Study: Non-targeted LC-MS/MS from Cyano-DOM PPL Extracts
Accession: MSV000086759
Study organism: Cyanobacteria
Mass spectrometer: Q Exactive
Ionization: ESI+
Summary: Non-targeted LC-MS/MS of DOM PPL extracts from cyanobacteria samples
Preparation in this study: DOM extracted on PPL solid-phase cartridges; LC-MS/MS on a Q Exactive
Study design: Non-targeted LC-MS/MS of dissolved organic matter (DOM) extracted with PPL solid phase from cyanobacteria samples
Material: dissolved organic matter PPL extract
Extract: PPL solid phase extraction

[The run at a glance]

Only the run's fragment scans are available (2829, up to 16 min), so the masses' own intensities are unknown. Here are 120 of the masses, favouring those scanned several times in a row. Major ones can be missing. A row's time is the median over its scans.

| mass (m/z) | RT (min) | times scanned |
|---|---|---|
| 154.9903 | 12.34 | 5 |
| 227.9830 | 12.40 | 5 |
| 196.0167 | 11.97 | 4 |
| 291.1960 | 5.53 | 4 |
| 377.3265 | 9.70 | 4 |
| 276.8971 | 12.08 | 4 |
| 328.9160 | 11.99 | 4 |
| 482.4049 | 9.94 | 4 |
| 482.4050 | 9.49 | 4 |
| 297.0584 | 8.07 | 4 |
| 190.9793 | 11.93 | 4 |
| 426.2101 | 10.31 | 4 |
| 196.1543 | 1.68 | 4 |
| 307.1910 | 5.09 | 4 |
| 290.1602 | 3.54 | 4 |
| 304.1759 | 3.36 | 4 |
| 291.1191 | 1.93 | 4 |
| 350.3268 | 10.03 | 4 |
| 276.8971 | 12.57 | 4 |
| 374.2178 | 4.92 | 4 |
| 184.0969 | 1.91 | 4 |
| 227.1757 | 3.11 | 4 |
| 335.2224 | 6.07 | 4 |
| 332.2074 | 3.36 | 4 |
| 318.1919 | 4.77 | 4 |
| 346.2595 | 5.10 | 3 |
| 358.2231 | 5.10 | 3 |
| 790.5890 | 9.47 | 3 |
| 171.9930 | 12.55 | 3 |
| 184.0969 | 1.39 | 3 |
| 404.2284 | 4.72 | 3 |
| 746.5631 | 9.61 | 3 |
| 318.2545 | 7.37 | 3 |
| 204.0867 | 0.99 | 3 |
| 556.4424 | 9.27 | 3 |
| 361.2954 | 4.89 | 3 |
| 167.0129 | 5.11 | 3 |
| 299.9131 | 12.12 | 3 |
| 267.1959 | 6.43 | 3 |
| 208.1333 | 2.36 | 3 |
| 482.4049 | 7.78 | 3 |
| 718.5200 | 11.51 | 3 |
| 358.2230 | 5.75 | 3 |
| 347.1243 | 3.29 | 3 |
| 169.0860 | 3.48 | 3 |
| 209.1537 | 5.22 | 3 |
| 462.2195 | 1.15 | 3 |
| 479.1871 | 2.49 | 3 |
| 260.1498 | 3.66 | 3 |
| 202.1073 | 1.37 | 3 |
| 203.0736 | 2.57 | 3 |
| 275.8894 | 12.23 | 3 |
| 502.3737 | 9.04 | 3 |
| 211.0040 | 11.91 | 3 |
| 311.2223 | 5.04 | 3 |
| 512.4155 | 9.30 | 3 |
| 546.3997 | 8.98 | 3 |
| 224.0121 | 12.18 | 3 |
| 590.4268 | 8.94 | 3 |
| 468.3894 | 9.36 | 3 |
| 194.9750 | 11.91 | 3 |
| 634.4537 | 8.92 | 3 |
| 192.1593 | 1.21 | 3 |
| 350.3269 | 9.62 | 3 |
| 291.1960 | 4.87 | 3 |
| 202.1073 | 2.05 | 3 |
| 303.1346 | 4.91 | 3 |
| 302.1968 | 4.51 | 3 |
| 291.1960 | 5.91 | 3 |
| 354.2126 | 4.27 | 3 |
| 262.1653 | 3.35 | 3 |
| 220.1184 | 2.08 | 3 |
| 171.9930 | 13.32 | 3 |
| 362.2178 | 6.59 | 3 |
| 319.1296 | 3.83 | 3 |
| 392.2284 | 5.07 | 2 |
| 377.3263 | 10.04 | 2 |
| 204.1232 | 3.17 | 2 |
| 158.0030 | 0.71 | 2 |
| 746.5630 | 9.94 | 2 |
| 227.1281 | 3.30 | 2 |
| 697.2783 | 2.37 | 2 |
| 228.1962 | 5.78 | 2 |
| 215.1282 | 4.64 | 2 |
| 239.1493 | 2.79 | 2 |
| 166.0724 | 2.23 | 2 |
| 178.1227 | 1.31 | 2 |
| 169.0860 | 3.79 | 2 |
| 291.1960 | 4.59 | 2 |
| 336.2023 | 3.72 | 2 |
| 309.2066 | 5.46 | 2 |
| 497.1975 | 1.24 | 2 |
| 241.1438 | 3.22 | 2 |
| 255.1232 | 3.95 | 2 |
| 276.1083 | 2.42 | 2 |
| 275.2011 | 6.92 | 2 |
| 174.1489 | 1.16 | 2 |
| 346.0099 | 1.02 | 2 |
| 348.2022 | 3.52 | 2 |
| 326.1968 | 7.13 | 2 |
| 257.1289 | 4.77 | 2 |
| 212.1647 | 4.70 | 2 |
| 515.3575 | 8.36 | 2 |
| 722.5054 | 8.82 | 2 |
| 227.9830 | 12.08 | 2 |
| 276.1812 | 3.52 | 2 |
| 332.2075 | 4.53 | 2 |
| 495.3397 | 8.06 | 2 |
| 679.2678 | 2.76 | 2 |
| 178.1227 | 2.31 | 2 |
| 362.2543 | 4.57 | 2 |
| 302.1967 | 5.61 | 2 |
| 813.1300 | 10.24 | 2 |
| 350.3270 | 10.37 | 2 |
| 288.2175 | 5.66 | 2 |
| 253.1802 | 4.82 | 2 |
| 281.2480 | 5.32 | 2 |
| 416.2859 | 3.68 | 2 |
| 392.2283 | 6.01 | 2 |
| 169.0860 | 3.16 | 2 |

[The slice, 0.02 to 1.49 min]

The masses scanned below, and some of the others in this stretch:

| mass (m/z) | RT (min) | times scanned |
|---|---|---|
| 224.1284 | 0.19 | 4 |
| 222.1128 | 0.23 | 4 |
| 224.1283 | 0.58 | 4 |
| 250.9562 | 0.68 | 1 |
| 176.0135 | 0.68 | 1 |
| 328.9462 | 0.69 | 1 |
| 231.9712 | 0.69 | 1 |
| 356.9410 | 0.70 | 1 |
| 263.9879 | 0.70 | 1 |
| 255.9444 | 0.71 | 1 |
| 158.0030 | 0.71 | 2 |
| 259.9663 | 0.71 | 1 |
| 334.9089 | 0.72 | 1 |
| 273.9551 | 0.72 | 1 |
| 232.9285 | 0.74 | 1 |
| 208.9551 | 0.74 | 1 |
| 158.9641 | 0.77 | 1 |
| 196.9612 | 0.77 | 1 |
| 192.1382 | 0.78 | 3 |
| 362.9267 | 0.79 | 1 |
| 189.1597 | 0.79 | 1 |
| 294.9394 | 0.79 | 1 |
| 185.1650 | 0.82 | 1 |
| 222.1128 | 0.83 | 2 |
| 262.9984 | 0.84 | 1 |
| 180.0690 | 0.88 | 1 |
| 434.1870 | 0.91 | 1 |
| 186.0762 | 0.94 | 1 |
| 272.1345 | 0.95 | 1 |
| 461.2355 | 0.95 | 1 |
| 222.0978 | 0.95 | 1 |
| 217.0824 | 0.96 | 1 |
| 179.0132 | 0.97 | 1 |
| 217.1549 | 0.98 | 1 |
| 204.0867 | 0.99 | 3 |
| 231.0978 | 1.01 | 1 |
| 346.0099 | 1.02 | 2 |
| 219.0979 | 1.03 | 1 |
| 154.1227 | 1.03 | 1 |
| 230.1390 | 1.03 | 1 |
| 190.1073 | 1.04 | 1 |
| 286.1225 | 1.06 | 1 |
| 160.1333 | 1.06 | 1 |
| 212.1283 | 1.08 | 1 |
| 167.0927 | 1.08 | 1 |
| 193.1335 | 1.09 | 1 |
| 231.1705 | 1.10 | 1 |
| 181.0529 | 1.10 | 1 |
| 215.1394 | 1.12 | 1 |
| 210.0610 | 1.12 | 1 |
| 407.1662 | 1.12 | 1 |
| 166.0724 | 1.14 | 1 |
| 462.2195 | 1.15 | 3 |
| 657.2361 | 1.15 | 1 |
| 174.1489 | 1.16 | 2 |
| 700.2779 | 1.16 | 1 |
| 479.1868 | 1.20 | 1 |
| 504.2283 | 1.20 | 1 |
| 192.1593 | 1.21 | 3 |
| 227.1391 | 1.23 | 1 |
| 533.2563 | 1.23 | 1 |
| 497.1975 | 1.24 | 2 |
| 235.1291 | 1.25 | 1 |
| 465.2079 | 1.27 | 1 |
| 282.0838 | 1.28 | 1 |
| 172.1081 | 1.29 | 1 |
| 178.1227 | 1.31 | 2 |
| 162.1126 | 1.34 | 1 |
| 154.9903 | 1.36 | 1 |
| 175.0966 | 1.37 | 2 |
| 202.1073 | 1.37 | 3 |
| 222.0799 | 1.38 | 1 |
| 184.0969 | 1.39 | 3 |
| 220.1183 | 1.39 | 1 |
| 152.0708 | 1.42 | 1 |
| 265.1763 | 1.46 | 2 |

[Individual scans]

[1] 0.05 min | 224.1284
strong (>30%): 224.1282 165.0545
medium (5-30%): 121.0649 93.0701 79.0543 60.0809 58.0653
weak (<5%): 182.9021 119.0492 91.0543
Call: Ion formula C12H18NO3+; adduct and structure open. Estimated probability 1.00.
Peak assignments:
  58.0653: C3H8N+
  60.0809: C3H10N+
  79.0543: C6H7+
  91.0543: C7H7+
  93.0701: C7H9+
  119.0492: C8H7O+
  121.0649: C8H9O+
  165.0545: C9H9O3+ (C3H9N lost)
  224.1282: precursor
Possible structures for C12H18NO3 [M]+ (probability):
  tyrosine betaine, C[N+](C)(C)C(Cc1ccc(O)cc1)C(=O)O 10%
  C[N+](C)(C)CC(OC(=O)O)c1ccccc1 (in silico) 5%
  not listed 85%

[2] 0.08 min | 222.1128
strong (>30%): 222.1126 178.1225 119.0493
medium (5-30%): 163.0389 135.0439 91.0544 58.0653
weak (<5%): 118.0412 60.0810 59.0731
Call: Ion formula C12H16NO3+; adduct and structure open. Estimated probability 1.00.
Peak assignments:
  58.0653: C3H8N+
  91.0544: C7H7+
  119.0493: C8H7O+
  135.0439: C8H7O2+ (C4H9NO lost)
  163.0389: C9H7O3+ (C3H9N lost)
  178.1225: C11H16NO+ (CO2 lost)
  222.1126: precursor
Possible structures for C12H16NO3 [M]+ (probability):
  C[N+](C)(C)CC(=O)c1ccc(C(=O)O)cc1 (in silico) 9%
  C[N+](C)(C)C(C(=O)O)C(=O)c1ccccc1 (in silico) 7%
  not listed 84%

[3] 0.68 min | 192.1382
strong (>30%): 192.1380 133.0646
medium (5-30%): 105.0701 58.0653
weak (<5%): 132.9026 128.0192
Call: Ion formula C12H18NO+; adduct and structure open. Estimated probability 0.91.
Peak assignments:
  58.0653: C3H8N+
  105.0701: C8H9+ (C4H9NO lost)
  133.0646: C9H9O+ (C3H9N lost)
  192.1380: precursor

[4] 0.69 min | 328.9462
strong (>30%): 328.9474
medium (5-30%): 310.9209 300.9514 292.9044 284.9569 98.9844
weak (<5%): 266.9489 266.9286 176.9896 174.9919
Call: Precursor loses CO to 300.9514, CO2 to 284.9569. No confident formula. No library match.

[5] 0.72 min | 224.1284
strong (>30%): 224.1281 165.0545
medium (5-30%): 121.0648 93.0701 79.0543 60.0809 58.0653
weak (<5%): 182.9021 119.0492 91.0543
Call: Ion formula C12H18NO3+; adduct and structure open. Estimated probability 1.00.
Peak assignments:
  58.0653: C3H8N+
  60.0809: C3H10N+
  79.0543: C6H7+
  91.0543: C7H7+
  93.0701: C7H9+
  119.0492: C8H7O+
  121.0648: C8H9O+
  165.0545: C9H9O3+ (C3H9N lost)
  224.1281: precursor
Possible structures for C12H18NO3 [M]+ (probability):
  tyrosine betaine, C[N+](C)(C)C(Cc1ccc(O)cc1)C(=O)O 10%
  C[N+](C)(C)CC(OC(=O)O)c1ccccc1 (in silico) 5%
  not listed 85%

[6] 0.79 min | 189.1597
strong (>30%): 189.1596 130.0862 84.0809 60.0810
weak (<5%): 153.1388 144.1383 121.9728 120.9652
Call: Ion formula C9H21N2O2+; adduct and structure open. Estimated probability 1.00.
Peak assignments:
  60.0810: C3H10N+
  84.0809: C5H10N+
  130.0862: C6H12NO2+ (C3H9N lost)
  189.1596: precursor

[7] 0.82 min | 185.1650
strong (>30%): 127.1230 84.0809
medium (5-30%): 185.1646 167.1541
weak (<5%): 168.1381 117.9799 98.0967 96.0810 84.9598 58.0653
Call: Ion formula C10H21N2O+; adduct and structure open. Estimated probability 0.98.
Peak assignments:
  84.0809: C5H10N+
  96.0810: C6H10N+ (C4H11NO lost)
  127.1230: C7H15N2+ (C3H6O lost)
  167.1541: C10H19N2+ (H2O lost)
  185.1646: precursor

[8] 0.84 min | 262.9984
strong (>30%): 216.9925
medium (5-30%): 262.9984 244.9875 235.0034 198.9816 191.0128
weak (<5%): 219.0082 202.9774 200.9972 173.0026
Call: Precursor loses CO to 235.0034, CH2O2 to 216.9925. Formula candidates: C5H12O8PS+, score 0.27; C7H9N2O5P2+, score 0.26; C8H9ClN2O4P+, score 0.12. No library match.

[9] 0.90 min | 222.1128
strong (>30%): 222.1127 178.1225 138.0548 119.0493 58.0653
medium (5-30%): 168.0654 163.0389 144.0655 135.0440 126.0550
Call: Ion formula C12H16NO3+; adduct and structure open. Estimated probability 1.00.
Peak assignments:
  58.0653: C3H8N+
  119.0493: C8H7O+
  126.0550: C6H8NO2+ (C6H8O lost)
  135.0440: C8H7O2+ (C4H9NO lost)
  138.0548: C7H8NO2+ (C5H8O lost)
  144.0655: C6H10NO3+ (C6H6 lost)
  163.0389: C9H7O3+ (C3H9N lost)
  168.0654: C8H10NO3+ (C4H6 lost)
  178.1225: C11H16NO+ (CO2 lost)
  222.1127: precursor

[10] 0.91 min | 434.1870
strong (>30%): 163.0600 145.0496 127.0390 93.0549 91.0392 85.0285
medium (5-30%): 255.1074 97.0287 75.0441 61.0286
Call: Ion C15H32NO13+, likely [M+NH4]+ of C15H28O13; structure open. Estimated probability 0.99.
Peak assignments:
  61.0286: C2H5O2+
  75.0441: C3H7O2+
  85.0285: C4H5O2+
  91.0392: C3H7O3+
  93.0549: C3H9O3+
  97.0287: C5H5O2+
  127.0390: C6H7O3+
  145.0496: C6H9O4+
  163.0600: C6H11O5+
  255.1074: C9H19O8+
Possible structures for C15H28O13 [M+NH4]+ (probability):
  OCC(O)COC1OC(COC2OC(CO)C(O)C(O)C2O)C(O)C(O)C1O 9%
  OCC1OC(OCC(O)COC2OC(CO)C(O)C(O)C2O)C(O)C(O)C1O 5%
  2-(D-glucopyranosyloxy)-3-hydroxypropyl D-galactopyranoside, OCC(COC1OC(CO)C(O)C(O)C1O)OC1OC(CO)C(O)C(O)C1O 4%
  not listed 82%

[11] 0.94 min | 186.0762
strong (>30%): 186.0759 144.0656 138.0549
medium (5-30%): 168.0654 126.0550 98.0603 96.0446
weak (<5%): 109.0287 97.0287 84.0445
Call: Ion formula C8H12NO4+; adduct and structure open. Estimated probability 1.00.
Peak assignments:
  84.0445: C4H6NO+
  96.0446: C5H6NO+ (C3H6O3 lost)
  98.0603: C5H8NO+ (C3H4O3 lost)
  109.0287: C6H5O2+ (C2H7NO2 lost)
  126.0550: C6H8NO2+ (C2H4O2 lost)
  138.0549: C7H8NO2+ (CH4O2 lost)
  144.0656: C6H10NO3+ (C2H2O lost)
  168.0654: C8H10NO3+ (H2O lost)
  186.0759: precursor

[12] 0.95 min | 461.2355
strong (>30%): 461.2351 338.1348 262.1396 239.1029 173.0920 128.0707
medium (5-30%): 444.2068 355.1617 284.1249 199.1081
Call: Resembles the [M+H]+ spectrum of None-Aqm(NH2)A (CC(N)C(=O)NC(CCC(=O)NC(CCCC(N)C(N)=O)C(=O)NC(C)C(=O)O)C(N)=O, m/z 460.2514); the precursor differs by +O -HN. Formula C18H32N6O8, [M+H]+. The scaffold is a hypothesis.
Peak assignments:
  128.0707: C6H10NO2+
  173.0920: C7H13N2O3+
  199.1081: C9H15N2O3+
  262.1396: C10H20N3O5+
  284.1249: C12H18N3O5+
  338.1348: C15H20N3O6+
  355.1617: C15H23N4O6+
  461.2351: precursor

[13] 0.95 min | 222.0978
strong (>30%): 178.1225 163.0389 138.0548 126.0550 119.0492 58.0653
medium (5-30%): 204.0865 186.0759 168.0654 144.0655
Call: Tentatively N-acetylglucosamine, CC(=O)NC1C(O)OC(CO)C(O)C1O or a related isomer (C8H15NO6, [M+H]+). Estimated probability 0.52.
Peak assignments:
  58.0653: C3H8N+
  126.0550: C6H8NO2+
  138.0548: C7H8NO2+
  144.0655: C6H10NO3+ (C2H6O3 lost)
  168.0654: C8H10NO3+ (3 H2O lost)
  186.0759: C8H12NO4+ (2 H2O lost)
  204.0865: C8H14NO5+ (H2O lost)
Possible structures for C8H15NO6 [M+H]+ (probability):
  N-acetylglucosamine, CC(=O)NC1C(O)OC(CO)C(O)C1O 19%
  N-Acetyl-D-Mannosamine, CC(=O)NC(C=O)C(O)C(O)C(O)CO 11%
  not listed 70%

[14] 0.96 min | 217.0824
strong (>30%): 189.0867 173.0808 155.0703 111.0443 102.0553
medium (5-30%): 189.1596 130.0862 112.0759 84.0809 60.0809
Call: Ion C8H13N2O5+, likely [M+H]+ of C8H12N2O5; structure open. Estimated probability 0.83.
Peak assignments:
  60.0809: C3H10N+
  84.0809: C5H10N+
  102.0553: C4H8NO2+
  111.0443: C6H7O2+
  112.0759: C6H10NO+
  130.0862: C6H12NO2+ (C2HNO3 lost)
  189.0867: C7H13N2O4+ (CO lost)

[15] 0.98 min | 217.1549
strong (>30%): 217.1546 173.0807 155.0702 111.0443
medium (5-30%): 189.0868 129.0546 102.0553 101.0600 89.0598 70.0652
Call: Ion formula probably C10H21N2O3+. A better scan would help confirm this.

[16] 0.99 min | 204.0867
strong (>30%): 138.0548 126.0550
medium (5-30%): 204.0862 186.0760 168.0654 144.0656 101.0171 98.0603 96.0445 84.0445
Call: Elutes with scan 13, and the two masses fit one molecule, C8H15NO6, as [M+H]+ there and [M+H-H2O]+ here. So this ion is probably C8H14NO5+.
Peak assignments:
  84.0445: C4H6NO+
  96.0445: C5H6NO+
  98.0603: C5H8NO+
  126.0550: C6H8NO2+ (C2H6O3 lost)
  138.0548: C7H8NO2+
  144.0656: C6H10NO3+ (C2H4O2 lost)
  168.0654: C8H10NO3+ (2 H2O lost)
  186.0760: C8H12NO4+ (H2O lost)
  204.0862: precursor

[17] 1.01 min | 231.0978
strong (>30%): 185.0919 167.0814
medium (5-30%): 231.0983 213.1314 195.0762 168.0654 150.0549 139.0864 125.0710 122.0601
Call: Ion C9H15N2O5+, likely [M+H]+ of C9H14N2O5; structure open. Estimated probability 0.86.
Peak assignments:
  122.0601: C7H8NO+
  125.0710: C6H9N2O+
  139.0864: C7H11N2O+ (C2H4O4 lost)
  150.0549: C8H8NO2+
  167.0814: C8H11N2O2+ (CH2O2 + H2O lost)
  168.0654: C8H10NO3+ (CH5NO2 lost)
  185.0919: C8H13N2O3+ (CH2O2 lost)
  195.0762: C9H11N2O3+ (2 H2O lost)
  231.0983: precursor

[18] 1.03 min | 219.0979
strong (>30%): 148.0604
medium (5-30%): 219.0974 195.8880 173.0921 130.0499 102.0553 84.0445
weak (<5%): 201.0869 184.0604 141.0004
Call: Likely Alanine glutamate, CC(N)C(=O)NC(CCC(=O)O)C(=O)O or a close isomer (C8H14N2O5, [M+H]+). Estimated probability 0.80.
Peak assignments:
  84.0445: C4H6NO+
  102.0553: C4H8NO2+
  130.0499: C5H8NO3+ (C3H7NO2 lost)
  148.0604: C5H10NO4+ (C3H5NO lost)
  173.0921: C7H13N2O3+ (CH2O2 lost)
  184.0604: C8H10NO4+ (H2O + NH3 lost)
  201.0869: C8H13N2O4+ (H2O lost)
  219.0974: precursor

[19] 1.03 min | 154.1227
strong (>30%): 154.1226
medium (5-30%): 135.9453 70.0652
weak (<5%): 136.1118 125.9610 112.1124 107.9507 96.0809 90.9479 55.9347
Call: Ion C9H16NO+, likely [M+H]+ of C9H15NO; structure open.

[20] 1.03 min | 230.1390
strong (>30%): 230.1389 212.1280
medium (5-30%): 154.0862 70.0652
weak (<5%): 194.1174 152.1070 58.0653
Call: Ion C11H20NO4+, likely [M+H]+ of C11H19NO4; structure open. Estimated probability 0.89.
Peak assignments:
  70.0652: C4H8N+
  154.0862: C8H12NO2+ (C3H8O2 lost)
  212.1280: C11H18NO3+ (H2O lost)
  230.1389: precursor

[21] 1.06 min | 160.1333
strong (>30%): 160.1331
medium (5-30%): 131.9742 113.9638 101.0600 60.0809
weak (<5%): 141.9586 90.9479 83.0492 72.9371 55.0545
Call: Ion formula C8H18NO2+; adduct and structure open. Estimated probability 1.00.
Peak assignments:
  55.0545: C4H7+
  60.0809: C3H10N+
  83.0492: C5H7O+
  101.0600: C5H9O2+ (C3H9N lost)
  160.1331: precursor

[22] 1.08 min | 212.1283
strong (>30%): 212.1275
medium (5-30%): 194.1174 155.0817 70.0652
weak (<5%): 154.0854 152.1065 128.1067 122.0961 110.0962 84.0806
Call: Elutes with scan 20, and together they fit one molecule, C11H19NO4, as [M+H]+ there and [M+H-H2O]+ here. So this ion is probably C11H18NO3+.
Peak assignments:
  70.0652: C4H8N+
  84.0806: C5H10N+
  110.0962: C7H12N+
  122.0961: C8H12N+ (C3H6O3 lost)
  128.1067: C7H14NO+ (C4H4O2 lost)
  152.1065: C9H14NO+ (C2H4O2 lost)
  154.0854: C8H12NO2+ (C3H6O lost)
  194.1174: C11H16NO2+ (H2O lost)
  212.1275: precursor

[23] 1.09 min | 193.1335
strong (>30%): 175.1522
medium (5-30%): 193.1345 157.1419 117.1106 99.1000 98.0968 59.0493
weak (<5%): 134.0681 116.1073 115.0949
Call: Ion formula probably C11H17N2O+. Another ion of the same compound would help confirm this.

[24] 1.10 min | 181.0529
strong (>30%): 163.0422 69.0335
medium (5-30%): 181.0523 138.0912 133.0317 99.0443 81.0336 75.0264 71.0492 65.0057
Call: Ion C6H13O4S+, likely [M+H]+ of C6H12O4S; structure open. Estimated probability 0.84.
Peak assignments:
  65.0057: CH5OS+
  69.0335: C4H5O+
  71.0492: C4H7O+
  75.0264: C3H7S+
  81.0336: C5H5O+
  99.0443: C5H7O2+
  133.0317: C5H9O2S+ (CH4O2 lost)
  163.0422: C6H11O3S+ (H2O lost)
  181.0523: precursor
Possible structures for C6H12O4S [M+H]+ (probability):
  C[S+]([O-])C=CC(O)C(O)CO (in silico) 7%
  5-(hydroxymethyl)-3-methylsulfanyloxolane-2,4-diol, CSC1C(O)OC(CO)C1O 4%
  2-(hydroxymethyl)-4-methylsulfanyloxolane-3,4-diol, CSC1(O)COC(CO)C1O 3%
  not listed 86%

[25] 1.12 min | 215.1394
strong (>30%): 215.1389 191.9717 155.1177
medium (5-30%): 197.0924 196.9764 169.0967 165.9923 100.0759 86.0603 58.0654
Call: Ion C10H19N2O3+, likely [M+H]+ of C10H18N2O3; structure open. Estimated probability 0.85.
Peak assignments:
  58.0654: C3H8N+
  86.0603: C4H8NO+
  100.0759: C5H10NO+
  155.1177: C8H15N2O+ (C2H4O2 lost)
  169.0967: C8H13N2O2+ (C2H6O lost)
  215.1389: precursor
Possible structures for C10H18N2O3 [M+H]+ (probability):
  H-Pro-Val-OH, CC(C)C(NC(=O)C1CCCN1)C(=O)O 12%
  not listed 88%

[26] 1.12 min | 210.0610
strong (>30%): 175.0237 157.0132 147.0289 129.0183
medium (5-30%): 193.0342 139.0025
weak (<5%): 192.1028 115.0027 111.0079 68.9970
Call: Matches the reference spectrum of Citric acid. Formula C6H8O7, ion [M+NH4]+, structure OC(=O)CC(O)(CC(=O)O)C(=O)O.
Peak assignments:
  68.9970: C3HO2+
  111.0079: C5H3O3+
  115.0027: C4H3O4+
  129.0183: C5H5O4+
  147.0289: C5H7O5+ (CH5NO2 lost)
  157.0132: C6H5O5+ (2 H2O + NH3 lost)
  175.0237: C6H7O6+ (H2O + NH3 lost)
  193.0342: C6H9O7+ (NH3 lost)

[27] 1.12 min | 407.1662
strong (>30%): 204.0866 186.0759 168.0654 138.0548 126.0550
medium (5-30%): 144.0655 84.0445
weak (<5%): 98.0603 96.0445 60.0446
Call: Ion formula C16H27N2O10+; adduct and structure open. Estimated probability 1.00.
Peak assignments:
  84.0445: C4H6NO+
  98.0603: C5H8NO+
  126.0550: C6H8NO2+
  138.0548: C7H8NO2+
  144.0655: C6H10NO3+
  168.0654: C8H10NO3+
  186.0759: C8H12NO4+
  204.0866: C8H14NO5+

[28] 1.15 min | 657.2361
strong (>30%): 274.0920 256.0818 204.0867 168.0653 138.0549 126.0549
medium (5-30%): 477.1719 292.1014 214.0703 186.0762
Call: Ion formula C25H41N2O18+; adduct and structure open. Estimated probability 1.00.
Peak assignments:
  126.0549: C6H8NO2+
  138.0549: C7H8NO2+
  168.0653: C8H10NO3+
  186.0762: C8H12NO4+
  204.0867: C8H14NO5+
  214.0703: C9H12NO5+
  256.0818: C11H14NO6+
  274.0920: C11H16NO7+
  292.1014: C11H18NO8+
  477.1719: C19H29N2O12+

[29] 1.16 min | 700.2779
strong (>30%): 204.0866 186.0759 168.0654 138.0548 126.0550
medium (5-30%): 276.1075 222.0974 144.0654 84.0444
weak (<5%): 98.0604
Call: Ion C27H46N3O18+, likely [M+H]+ of C27H45N3O18; structure open. Estimated probability 0.99. Likely class: Organooxygen compounds.
Peak assignments:
  84.0444: C4H6NO+
  98.0604: C5H8NO+
  126.0550: C6H8NO2+
  138.0548: C7H8NO2+
  144.0654: C6H10NO3+
  168.0654: C8H10NO3+
  186.0759: C8H12NO4+
  204.0866: C8H14NO5+
  222.0974: C8H16NO6+
  276.1075: C11H18NO7+
Possible structures for C27H45N3O18 [M+H]+ (probability):
  CC(=O)NC1C(O)OC(CO)C(OC2OC(CO)C(OC3OC(CO)C(O)C(O)C3NC(C)=O)C(OC(C)C(=O)O)C2NC(C)=O)C1O 47%
  not listed 53%

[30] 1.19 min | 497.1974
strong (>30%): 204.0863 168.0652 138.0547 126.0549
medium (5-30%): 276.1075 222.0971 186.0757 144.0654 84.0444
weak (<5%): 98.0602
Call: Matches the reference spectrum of (NAG)(NAM)-None. Formula C19H32N2O13, ion [M+H]+, structure CC(=O)NC1C(OC2C(CO)OC(O)C(NC(C)=O)C2OC(C)C(=O)O)OC(CO)C(O)C1O.
Peak assignments:
  84.0444: C4H6NO+
  98.0602: C5H8NO+
  126.0549: C6H8NO2+
  138.0547: C7H8NO2+
  144.0654: C6H10NO3+
  168.0652: C8H10NO3+
  186.0757: C8H12NO4+
  204.0863: C8H14NO5+ HexNAc oxonium
  276.1075: C11H18NO7+ (*C1C(CO)OC(O)C(NC(C)=O)C1OC(C)C(=O)O)

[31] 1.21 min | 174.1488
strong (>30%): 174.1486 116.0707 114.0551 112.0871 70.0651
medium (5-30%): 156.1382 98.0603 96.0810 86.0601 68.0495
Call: Ion C9H20NO2+, likely [M+H]+ of C9H19NO2; structure open. Estimated probability 0.95.
Peak assignments:
  68.0495: C4H6N+
  70.0651: C4H8N+
  86.0601: C4H8NO+ (C5H12O lost)
  96.0810: C6H10N+
  116.0707: C5H10NO2+ (C4H10 lost)
  156.1382: C9H18NO+ (H2O lost)
  174.1486: precursor

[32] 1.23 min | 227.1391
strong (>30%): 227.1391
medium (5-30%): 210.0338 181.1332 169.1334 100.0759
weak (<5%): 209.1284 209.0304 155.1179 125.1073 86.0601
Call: Ion formula C11H19N2O3+; adduct and structure open. Estimated probability 0.98.
Peak assignments:
  86.0601: C4H8NO+
  100.0759: C5H10NO+
  125.1073: C7H13N2+
  155.1179: C8H15N2O+ (C3H4O2 lost)
  169.1334: C9H17N2O+ (C2H2O2 lost)
  181.1332: C10H17N2O+ (CH2O2 lost)
  209.1284: C11H17N2O2+ (H2O lost)
  227.1391: precursor

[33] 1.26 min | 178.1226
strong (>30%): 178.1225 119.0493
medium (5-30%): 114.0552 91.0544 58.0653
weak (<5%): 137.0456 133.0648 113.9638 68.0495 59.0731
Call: Ion formula C11H16NO+; adduct and structure open. Estimated probability 1.00.
Peak assignments:
  58.0653: C3H8N+
  68.0495: C4H6N+
  91.0544: C7H7+ (C4H9NO lost)
  119.0493: C8H7O+ (C3H9N lost)
  178.1225: precursor
Possible structures for C11H16NO [M]+ (probability):
  (3-formylphenyl)methyl-trimethylazanium, C[N+](C)(C)Cc1cccc(C=O)c1 17%
  (2-formylphenyl)methyl-trimethylazanium, C[N+](C)(C)Cc1ccccc1C=O 17%
  trimethyl(phenacyl)azanium, C[N+](C)(C)CC(=O)c1ccccc1 16%
  (4-formylphenyl)methyl-trimethylazanium, C[N+](C)(C)Cc1ccc(C=O)cc1 4%
  not listed 46%

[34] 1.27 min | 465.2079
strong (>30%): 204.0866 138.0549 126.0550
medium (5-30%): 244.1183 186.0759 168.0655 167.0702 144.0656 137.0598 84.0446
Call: Ion C19H33N2O11+, likely [M+H]+ of C19H32N2O11; structure open. Estimated probability 0.73.
Peak assignments:
  84.0446: C4H6NO+
  126.0550: C6H8NO2+
  137.0598: C8H9O2+
  138.0549: C7H8NO2+
  144.0656: C6H10NO3+
  167.0702: C9H11O3+
  168.0655: C8H10NO3+
  186.0759: C8H12NO4+
  204.0866: C8H14NO5+
  244.1183: C11H18NO5+
Possible structures for C19H32N2O11 [M+H]+ (probability):
  CC(=O)CC1OC(CO)C(OC2OC(CO)C(O)C(O)C2NC(C)=O)C(O)C1NC(C)=O 30%
  not listed 70%

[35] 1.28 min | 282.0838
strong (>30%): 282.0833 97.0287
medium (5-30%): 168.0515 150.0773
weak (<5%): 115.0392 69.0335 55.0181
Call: Ion C10H12N5O5+, likely [M+H]+ of C10H11N5O5; structure open. Estimated probability 0.89.
Peak assignments:
  97.0287: C5H5O2+
  115.0392: C5H7O3+
  150.0773: C6H8N5+
  168.0515: C5H6N5O2+
  282.0833: precursor
Possible structures (probability):
  Nc1nc2c(nc3n2C2OC(CO3)C(O)C2O)c(=O)[nH]1 as [M+H]+ 17%
  8-hydroxyguanosine, Nc1nc2c([nH]c(=O)n2C2OC(CO)C(O)C2O)c(=O)[nH]1 as [M+H-H2O]+ 14%
  not listed 69%

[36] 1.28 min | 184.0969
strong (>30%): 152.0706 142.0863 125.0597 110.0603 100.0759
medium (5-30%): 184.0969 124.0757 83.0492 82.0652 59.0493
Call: Ion formula C9H14NO3+; adduct and structure open. Estimated probability 0.99.
Peak assignments:
  59.0493: C3H7O+
  82.0652: C5H8N+
  83.0492: C5H7O+
  100.0759: C5H10NO+ (C4H4O2 lost)
  110.0603: C6H8NO+ (C3H6O2 lost)
  124.0757: C7H10NO+ (C2H4O2 lost)
  125.0597: C7H9O2+ (C2H5NO lost)
  142.0863: C7H12NO2+ (C2H2O lost)
  152.0706: C8H10NO2+ (CH4O lost)
  184.0969: precursor

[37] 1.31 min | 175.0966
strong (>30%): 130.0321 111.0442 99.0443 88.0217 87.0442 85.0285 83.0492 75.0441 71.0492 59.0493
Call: Low-mass fragments fit 99.0443 C5H7O2+, 87.0442 C4H7O2+, 85.0285 C4H5O2+, 83.0492 C5H7O+, 75.0441 C3H7O2+, 59.0493 C3H7O+. No confident formula. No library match.

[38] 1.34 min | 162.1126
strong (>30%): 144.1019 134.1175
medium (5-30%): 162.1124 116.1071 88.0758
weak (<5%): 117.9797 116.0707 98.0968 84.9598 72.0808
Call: Ion formula C7H16NO3+; adduct and structure open. Estimated probability 1.00.
Peak assignments:
  88.0758: C4H10NO+ (C3H6O2 lost)
  116.1071: C6H14NO+ (CH2O2 lost)
  134.1175: C6H16NO2+ (CO lost)
  144.1019: C7H14NO2+ (H2O lost)
  162.1124: precursor

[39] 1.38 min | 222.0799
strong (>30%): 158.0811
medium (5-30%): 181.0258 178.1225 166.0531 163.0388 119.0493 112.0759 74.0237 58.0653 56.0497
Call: Ion C8H16NO4S+, likely [M+H]+ of C8H15NO4S; structure open. Estimated probability 0.99.
Peak assignments:
  56.0497: C3H6N+
  58.0653: C3H8N+
  74.0237: C2H4NO2+
  112.0759: C6H10NO+
  119.0493: C8H7O+
  158.0811: C7H12NO3+ (CH4OS lost)
  166.0531: C5H12NO3S+ (C3H4O lost)
Possible structures for C8H15NO4S [M+H]+ (probability):
  CCC(=O)NC(CCS(C)=O)C(=O)O (in silico) 20%
  not listed 80%

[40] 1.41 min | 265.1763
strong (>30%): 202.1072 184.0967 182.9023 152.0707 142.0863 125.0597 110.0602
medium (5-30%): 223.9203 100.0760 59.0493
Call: Ion formula probably C11H25N2O5+. Estimated probability 0.51.
Peak assignments:
  59.0493: C3H7O+
  100.0760: C5H10NO+
  110.0602: C6H8NO+
  125.0597: C7H9O2+
  142.0863: C7H12NO2+
  152.0707: C8H10NO2+
  184.0967: C9H14NO3+
  202.1072: C9H16NO4+

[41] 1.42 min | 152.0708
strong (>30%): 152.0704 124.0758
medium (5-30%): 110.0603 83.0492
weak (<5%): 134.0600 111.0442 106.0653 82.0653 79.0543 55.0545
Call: Ion formula C8H10NO2+; adduct and structure open. Estimated probability 1.00.
Peak assignments:
  83.0492: C5H7O+ (C3H3NO lost)
  106.0653: C7H8N+ (CH2O2 lost)
  110.0603: C6H8NO+ (C2H2O lost)
  124.0758: C7H10NO+ (CO lost)
  152.0704: precursor

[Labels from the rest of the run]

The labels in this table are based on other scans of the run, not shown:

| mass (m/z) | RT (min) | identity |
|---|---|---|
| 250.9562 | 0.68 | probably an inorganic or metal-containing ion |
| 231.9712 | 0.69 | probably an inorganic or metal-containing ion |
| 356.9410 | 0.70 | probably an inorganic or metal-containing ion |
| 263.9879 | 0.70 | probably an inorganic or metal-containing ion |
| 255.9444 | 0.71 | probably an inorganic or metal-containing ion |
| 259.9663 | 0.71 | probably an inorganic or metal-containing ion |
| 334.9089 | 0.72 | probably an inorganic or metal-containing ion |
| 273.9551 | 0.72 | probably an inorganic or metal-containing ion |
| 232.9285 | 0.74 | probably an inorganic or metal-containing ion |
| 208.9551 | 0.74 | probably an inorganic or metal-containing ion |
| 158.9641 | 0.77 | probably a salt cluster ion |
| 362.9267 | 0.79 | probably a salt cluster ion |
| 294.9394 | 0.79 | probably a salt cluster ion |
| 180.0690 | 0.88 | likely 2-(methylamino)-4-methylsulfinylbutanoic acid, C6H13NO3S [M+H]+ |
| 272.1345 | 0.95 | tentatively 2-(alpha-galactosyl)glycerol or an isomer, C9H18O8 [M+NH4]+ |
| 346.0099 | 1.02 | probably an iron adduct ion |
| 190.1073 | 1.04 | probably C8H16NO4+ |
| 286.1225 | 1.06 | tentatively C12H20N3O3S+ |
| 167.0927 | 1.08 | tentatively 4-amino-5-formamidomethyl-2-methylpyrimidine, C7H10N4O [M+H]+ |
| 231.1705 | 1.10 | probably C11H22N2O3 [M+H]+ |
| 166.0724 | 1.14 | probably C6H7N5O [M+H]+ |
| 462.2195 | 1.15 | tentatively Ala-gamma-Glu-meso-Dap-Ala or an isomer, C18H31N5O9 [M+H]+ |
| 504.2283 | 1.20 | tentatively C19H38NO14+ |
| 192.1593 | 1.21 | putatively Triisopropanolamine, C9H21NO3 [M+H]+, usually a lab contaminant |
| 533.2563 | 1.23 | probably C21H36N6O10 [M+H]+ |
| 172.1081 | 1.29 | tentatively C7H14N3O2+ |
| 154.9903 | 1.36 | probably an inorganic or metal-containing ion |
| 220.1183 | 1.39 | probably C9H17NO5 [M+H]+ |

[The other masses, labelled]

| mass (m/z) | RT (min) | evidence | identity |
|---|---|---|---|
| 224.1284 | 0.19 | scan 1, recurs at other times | C12H18NO3+ (perhaps background, or a peak's tail) |
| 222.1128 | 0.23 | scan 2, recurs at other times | C12H16NO3+ (perhaps background, or a peak's tail) |
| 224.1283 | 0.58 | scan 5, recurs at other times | C12H18NO3+ (perhaps background, or a peak's tail) |
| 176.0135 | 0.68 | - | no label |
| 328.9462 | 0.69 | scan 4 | no label |
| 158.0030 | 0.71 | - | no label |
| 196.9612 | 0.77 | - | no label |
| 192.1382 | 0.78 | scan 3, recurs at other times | C12H18NO+ (perhaps background, or a peak's tail) |
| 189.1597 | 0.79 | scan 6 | C9H21N2O2+ |
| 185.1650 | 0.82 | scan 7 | C10H21N2O+ |
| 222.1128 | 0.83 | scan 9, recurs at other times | C12H16NO3+ (perhaps background, or a peak's tail) |
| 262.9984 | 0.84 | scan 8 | no label |
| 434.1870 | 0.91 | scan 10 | probably C15H28O13 [M+NH4]+ |
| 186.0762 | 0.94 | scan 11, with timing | probably [M+H-2H2O]+ of the molecule that gives 222.0978 (tentatively N-acetylglucosamine or an isomer) |
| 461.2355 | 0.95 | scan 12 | probably C18H32N6O8 [M+H]+ |
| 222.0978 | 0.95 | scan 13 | tentatively N-acetylglucosamine or an isomer, C8H15NO6 [M+H]+ |
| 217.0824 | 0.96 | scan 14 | probably C8H12N2O5 [M+H]+ |
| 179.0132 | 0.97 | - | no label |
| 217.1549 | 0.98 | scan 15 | tentatively C10H21N2O3+ |
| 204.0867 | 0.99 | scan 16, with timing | probably [M+H-H2O]+ of the molecule that gives 222.0978 (tentatively N-acetylglucosamine or an isomer) |
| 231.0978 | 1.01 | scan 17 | probably C9H14N2O5 [M+H]+ |
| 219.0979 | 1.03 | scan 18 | likely Alanine glutamate or an isomer, C8H14N2O5 [M+H]+ |
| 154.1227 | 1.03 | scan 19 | probably C9H15NO [M+H]+ |
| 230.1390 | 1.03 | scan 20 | probably C11H19NO4 [M+H]+ |
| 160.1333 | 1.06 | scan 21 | C8H18NO2+ |
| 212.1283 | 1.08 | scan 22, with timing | probably [M+H-H2O]+ of the molecule that gives 230.1390 (C11H19NO4) |
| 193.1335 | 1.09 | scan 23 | tentatively C11H17N2O+ |
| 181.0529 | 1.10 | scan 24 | probably C6H12O4S [M+H]+ |
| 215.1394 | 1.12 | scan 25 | probably C10H18N2O3 [M+H]+ |
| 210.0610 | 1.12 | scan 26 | putatively Citric acid, C6H8O7 [M+NH4]+ |
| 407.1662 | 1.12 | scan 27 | C16H27N2O10+ |
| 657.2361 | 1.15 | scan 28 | C25H41N2O18+ |
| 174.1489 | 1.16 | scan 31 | probably C9H19NO2 [M+H]+ |
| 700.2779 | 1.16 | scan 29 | probably C27H45N3O18 [M+H]+ |
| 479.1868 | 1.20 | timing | probably [M+H-H2O]+ of the molecule that gives 497.1975 (putatively (NAG)(NAM)-None) |
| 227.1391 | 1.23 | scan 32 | C11H19N2O3+ |
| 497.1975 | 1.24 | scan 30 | putatively (NAG)(NAM)-None, C19H32N2O13 [M+H]+ |
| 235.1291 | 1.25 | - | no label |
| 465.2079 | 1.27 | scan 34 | probably C19H32N2O11 [M+H]+ |
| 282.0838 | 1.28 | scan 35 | probably C10H11N5O5 [M+H]+ |
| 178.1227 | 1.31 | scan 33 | C11H16NO+ |
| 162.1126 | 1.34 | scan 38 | C7H16NO3+ |
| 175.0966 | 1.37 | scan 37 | no label |
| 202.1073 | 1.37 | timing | probably [M+H-H2O]+ of the molecule that gives 220.1183 (C9H17NO5) |
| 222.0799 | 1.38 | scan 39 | probably C8H15NO4S [M+H]+ |
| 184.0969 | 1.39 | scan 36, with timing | probably [M+H-2H2O]+ of the molecule that gives 220.1183 (C9H17NO5) |
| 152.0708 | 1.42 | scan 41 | C8H10NO2+ |
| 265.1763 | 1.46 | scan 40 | tentatively C11H25N2O5+ |

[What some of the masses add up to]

- At 0.95 min, 3 masses probably come from one molecule, tentatively N-acetylglucosamine or an isomer (C8H15NO6): 222.0978 [M+H]+, 204.0867 [M+H-H2O]+ and 186.0762 [M+H-2H2O]+.
- At 1.03 min, 2 masses probably come from one molecule, C11H19NO4: 230.1390 [M+H]+ and 212.1283 [M+H-H2O]+.
- At 1.24 min, 2 masses probably come from one molecule, putatively (NAG)(NAM)-None (C19H32N2O13): 497.1975 [M+H]+ and 479.1868 [M+H-H2O]+.
- At 1.39 min, 3 masses probably come from one molecule, C9H17NO5: 220.1183 [M+H]+, 202.1073 [M+H-H2O]+ and 184.0969 [M+H-2H2O]+.